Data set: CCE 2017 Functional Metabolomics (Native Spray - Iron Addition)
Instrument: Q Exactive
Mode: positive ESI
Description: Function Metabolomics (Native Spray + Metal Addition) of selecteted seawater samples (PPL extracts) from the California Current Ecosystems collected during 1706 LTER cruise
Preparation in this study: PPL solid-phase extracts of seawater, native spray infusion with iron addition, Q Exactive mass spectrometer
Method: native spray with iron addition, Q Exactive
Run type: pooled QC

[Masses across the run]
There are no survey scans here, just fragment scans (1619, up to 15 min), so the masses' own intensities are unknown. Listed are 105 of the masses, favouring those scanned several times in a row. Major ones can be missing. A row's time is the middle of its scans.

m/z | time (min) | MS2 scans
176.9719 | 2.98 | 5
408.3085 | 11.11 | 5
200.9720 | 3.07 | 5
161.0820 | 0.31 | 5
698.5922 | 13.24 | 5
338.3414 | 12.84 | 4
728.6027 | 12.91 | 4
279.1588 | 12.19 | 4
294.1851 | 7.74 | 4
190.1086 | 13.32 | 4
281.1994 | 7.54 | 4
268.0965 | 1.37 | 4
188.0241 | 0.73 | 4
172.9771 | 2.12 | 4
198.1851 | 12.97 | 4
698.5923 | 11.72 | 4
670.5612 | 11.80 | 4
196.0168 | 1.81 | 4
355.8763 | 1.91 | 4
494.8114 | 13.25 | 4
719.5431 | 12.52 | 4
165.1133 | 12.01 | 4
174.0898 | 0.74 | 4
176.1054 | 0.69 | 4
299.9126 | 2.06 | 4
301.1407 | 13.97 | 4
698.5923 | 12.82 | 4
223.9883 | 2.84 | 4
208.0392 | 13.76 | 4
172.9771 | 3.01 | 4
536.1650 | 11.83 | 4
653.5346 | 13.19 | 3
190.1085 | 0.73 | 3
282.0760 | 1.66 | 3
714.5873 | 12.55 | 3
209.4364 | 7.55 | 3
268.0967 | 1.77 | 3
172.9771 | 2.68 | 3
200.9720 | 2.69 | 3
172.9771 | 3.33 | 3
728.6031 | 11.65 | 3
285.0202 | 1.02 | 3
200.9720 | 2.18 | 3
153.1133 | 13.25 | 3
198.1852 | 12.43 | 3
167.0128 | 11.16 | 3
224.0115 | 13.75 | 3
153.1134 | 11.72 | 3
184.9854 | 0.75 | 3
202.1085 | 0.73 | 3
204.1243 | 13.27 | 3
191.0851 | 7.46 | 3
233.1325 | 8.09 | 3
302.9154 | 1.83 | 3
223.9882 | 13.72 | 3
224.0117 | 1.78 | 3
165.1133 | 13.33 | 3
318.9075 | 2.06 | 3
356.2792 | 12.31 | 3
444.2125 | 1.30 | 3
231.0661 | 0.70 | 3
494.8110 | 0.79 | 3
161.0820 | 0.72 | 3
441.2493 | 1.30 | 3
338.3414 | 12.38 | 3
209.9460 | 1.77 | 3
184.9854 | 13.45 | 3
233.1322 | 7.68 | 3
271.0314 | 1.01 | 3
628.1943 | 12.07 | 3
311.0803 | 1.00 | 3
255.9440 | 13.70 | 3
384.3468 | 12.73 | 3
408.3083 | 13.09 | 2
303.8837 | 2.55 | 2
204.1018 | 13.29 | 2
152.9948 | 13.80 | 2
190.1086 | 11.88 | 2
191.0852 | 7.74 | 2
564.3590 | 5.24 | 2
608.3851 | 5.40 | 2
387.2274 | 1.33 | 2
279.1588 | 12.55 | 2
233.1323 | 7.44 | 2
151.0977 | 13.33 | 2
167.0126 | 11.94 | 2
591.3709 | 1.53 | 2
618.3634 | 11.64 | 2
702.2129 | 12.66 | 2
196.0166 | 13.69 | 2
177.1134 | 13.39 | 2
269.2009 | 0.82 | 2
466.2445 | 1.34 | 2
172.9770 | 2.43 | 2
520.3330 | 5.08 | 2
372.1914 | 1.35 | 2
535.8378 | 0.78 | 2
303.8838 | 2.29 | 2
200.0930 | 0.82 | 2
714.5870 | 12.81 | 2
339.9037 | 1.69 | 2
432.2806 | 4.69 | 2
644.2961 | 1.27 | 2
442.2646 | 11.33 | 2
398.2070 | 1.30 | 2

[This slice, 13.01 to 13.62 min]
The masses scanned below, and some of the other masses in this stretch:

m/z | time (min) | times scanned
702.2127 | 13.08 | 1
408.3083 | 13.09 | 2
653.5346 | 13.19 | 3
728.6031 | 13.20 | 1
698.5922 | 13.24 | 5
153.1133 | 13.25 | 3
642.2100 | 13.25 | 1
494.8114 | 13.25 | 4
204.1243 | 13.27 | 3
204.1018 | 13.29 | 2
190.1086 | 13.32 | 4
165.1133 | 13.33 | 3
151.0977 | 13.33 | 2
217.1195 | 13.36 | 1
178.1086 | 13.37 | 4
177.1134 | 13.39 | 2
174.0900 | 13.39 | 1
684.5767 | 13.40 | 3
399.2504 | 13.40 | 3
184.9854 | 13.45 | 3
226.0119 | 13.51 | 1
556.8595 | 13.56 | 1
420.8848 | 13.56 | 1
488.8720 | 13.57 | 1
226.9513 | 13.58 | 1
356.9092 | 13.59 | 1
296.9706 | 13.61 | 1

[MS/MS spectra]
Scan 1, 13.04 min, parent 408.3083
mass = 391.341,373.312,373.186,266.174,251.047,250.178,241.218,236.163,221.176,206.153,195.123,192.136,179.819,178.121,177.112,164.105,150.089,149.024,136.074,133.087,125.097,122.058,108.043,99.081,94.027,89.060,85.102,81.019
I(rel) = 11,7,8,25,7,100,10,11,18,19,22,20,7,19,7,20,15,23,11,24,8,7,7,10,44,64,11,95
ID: Best ion formula, uncertain: C22H43NNaO4+. Confidence 0.67.

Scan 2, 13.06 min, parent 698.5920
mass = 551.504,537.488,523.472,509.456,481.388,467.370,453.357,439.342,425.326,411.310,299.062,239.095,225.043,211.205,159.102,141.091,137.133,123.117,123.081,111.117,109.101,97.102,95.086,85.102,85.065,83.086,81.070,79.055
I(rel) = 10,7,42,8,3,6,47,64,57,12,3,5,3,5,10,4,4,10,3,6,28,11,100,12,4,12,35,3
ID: Best ion formula, uncertain: C41H80NO7+.

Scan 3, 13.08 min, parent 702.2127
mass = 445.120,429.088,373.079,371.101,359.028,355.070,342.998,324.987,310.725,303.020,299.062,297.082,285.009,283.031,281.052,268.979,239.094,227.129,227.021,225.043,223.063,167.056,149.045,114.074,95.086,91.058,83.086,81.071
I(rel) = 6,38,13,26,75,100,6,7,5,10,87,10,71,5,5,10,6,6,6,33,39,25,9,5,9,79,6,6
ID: Likely siloxane background ion. Confidence 0.95.

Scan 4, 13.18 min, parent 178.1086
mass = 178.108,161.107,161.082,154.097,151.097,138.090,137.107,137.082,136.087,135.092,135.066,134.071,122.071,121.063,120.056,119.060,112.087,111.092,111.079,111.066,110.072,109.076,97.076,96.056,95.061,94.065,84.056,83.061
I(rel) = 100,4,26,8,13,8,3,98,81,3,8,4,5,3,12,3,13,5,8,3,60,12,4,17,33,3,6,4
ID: Composition C8H12N5+; not identified further. Confidence 1.00.

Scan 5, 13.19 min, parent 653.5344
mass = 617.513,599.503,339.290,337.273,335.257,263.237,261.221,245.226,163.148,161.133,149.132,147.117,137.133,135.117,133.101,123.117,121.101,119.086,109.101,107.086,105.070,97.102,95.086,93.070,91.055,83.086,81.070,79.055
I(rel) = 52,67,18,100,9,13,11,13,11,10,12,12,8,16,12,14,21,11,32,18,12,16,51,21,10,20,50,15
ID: Mass differences fit 2 H2O to 617.513, 3 H2O to 599.503. Best ion formula, uncertain: C39H73O7+.

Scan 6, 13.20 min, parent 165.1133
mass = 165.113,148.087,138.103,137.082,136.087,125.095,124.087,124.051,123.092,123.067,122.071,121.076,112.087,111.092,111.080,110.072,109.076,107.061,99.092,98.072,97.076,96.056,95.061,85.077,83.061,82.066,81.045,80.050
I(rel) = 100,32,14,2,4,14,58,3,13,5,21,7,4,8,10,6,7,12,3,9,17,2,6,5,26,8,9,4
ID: Composition C8H13N4+; not identified further. Confidence 1.00.

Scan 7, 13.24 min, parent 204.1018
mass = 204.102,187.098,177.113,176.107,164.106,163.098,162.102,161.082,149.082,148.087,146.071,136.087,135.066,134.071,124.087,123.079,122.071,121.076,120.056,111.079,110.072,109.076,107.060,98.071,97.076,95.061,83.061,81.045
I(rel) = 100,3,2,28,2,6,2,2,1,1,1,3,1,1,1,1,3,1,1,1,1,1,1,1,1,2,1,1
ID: Mass differences fit CO to 176.107. Best ion formula, uncertain: C12H14NO2+. Confidence 0.53.

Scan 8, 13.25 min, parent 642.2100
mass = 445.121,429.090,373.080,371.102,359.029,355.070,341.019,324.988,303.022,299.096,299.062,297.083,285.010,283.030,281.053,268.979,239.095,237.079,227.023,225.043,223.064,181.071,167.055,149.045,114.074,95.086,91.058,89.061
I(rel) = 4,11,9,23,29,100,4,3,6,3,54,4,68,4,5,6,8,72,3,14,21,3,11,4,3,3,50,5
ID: Likely siloxane background ion. Confidence 0.95.

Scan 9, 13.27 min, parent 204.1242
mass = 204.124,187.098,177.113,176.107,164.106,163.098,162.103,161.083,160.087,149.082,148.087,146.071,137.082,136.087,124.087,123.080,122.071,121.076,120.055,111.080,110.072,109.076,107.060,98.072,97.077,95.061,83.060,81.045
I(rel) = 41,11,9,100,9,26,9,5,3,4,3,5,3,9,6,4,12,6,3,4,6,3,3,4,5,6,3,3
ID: Composition C10H14N5+; not identified further. Another ion of the same compound would help confirm this. Confidence 0.98.

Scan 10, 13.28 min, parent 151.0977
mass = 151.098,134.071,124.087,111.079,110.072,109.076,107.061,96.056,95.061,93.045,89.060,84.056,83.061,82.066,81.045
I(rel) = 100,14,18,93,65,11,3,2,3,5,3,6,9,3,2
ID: Composition C7H11N4+; not identified further. Confidence 0.99.

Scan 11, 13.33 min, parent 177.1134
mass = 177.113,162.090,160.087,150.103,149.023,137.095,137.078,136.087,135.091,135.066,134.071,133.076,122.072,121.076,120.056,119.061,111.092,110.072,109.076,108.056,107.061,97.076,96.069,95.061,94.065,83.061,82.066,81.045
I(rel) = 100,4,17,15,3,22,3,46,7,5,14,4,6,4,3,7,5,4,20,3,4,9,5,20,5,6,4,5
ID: Composition C9H13N4+; not identified further. Confidence 1.00.

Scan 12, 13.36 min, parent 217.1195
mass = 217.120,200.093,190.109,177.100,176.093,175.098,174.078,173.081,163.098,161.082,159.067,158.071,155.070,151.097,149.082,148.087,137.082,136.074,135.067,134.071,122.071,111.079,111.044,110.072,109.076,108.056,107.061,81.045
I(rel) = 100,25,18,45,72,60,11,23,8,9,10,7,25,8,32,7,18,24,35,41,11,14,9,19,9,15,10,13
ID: Mass differences fit NH3 to 200.093, HCN to 190.109. Best ion formula, uncertain: C10H13N6+. Confidence 0.74.

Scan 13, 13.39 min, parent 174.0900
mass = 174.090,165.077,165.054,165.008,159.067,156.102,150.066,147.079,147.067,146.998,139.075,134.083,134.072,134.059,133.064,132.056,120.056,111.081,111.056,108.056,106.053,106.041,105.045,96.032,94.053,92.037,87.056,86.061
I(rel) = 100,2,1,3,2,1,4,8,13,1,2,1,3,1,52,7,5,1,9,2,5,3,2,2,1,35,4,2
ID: Mass differences fit HCN to 147.079. No formula scored well. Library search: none.

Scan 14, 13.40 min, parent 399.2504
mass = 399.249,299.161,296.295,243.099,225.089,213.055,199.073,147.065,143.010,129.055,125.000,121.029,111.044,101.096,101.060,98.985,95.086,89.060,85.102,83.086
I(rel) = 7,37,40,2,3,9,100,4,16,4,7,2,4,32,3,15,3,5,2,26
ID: [M+H]+ of C18H39O7P, probably Tri(butoxyethyl)phosphate, CCCCOCCOP(=O)(OCCOCCCC)OCCOCCCC. Confidence 0.76. Likely class: Organic phosphoric acids and derivatives.
Candidates for C18H39O7P [M+H]+, with the chance of each:
  0.76 Tri(butoxyethyl)phosphate, CCCCOCCOP(=O)(OCCOCCCC)OCCOCCCC
  0.24 none of these

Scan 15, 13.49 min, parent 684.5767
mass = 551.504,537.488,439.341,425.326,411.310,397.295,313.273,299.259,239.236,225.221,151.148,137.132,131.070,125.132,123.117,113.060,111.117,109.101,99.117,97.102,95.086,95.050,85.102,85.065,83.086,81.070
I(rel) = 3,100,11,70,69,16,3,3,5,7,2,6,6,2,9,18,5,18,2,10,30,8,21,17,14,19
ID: Best ion formula, uncertain: C40H78NO7+.

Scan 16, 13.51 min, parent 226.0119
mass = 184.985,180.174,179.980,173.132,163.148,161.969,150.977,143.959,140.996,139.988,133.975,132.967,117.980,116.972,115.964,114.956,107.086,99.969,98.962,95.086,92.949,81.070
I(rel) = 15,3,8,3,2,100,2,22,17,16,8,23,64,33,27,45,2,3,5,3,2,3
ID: Likely inorganic or metal-containing ion. Confidence 0.80.

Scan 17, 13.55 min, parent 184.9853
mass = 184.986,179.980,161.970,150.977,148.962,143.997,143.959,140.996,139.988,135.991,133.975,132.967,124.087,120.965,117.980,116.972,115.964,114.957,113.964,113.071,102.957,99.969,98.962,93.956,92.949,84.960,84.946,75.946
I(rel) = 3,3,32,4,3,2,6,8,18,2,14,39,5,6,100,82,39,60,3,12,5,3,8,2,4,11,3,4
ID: Likely inorganic or metal-containing ion. Confidence 0.80.

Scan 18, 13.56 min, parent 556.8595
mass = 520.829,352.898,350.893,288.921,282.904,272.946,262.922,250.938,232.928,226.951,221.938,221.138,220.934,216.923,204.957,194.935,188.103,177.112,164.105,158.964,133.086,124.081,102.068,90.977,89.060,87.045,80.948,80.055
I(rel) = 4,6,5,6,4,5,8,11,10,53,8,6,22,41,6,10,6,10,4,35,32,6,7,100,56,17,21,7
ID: Likely inorganic or metal-containing ion. Confidence 0.80.

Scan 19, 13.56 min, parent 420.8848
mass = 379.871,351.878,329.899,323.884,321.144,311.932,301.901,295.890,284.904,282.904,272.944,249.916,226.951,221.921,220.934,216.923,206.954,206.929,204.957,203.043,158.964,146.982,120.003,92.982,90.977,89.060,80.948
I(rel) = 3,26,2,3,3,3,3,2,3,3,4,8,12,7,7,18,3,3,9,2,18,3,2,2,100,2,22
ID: Likely inorganic or metal-containing ion. Confidence 0.80.

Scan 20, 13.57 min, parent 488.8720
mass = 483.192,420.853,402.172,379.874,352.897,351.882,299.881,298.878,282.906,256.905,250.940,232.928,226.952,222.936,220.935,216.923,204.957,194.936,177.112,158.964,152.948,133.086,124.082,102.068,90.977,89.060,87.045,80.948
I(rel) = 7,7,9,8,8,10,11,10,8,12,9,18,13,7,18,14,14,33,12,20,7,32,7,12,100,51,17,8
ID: Likely inorganic or metal-containing ion. Confidence 0.65.

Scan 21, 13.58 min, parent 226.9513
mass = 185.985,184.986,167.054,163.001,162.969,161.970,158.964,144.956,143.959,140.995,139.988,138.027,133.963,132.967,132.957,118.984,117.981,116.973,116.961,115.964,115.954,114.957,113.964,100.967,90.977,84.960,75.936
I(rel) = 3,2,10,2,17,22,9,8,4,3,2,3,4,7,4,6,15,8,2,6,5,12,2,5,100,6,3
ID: Likely salt cluster ion. Confidence 0.80.

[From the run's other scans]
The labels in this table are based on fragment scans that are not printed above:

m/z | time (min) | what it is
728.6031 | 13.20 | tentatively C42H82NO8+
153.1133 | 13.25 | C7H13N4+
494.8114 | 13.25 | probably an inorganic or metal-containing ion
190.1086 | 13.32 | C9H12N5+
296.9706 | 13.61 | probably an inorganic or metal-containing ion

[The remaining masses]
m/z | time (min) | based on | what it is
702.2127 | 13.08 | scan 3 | probably a siloxane background ion
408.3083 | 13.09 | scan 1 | tentatively C22H43NNaO4+
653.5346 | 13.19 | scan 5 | tentatively C39H73O7+
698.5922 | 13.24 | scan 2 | tentatively C41H80NO7+
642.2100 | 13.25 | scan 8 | probably a siloxane background ion
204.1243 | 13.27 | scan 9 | probably C10H14N5+
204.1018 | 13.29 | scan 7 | tentatively C12H14NO2+
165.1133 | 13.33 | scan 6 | C8H13N4+
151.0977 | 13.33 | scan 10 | C7H11N4+
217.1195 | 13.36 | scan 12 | tentatively C10H13N6+
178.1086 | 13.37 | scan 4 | C8H12N5+
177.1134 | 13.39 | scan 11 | C9H13N4+
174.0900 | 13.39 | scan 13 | no label
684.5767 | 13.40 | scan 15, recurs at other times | tentatively C40H78NO7+ (perhaps background, or a peak's tail)
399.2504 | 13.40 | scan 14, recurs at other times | likely Tri(butoxyethyl)phosphate, C18H39O7P [M+H]+, usually a lab contaminant (perhaps background, or a peak's tail)
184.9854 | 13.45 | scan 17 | probably an inorganic or metal-containing ion
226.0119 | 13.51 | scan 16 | probably an inorganic or metal-containing ion
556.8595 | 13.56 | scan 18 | probably an inorganic or metal-containing ion
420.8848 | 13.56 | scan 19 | probably an inorganic or metal-containing ion
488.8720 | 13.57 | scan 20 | probably an inorganic or metal-containing ion
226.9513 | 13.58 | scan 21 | probably a salt cluster ion
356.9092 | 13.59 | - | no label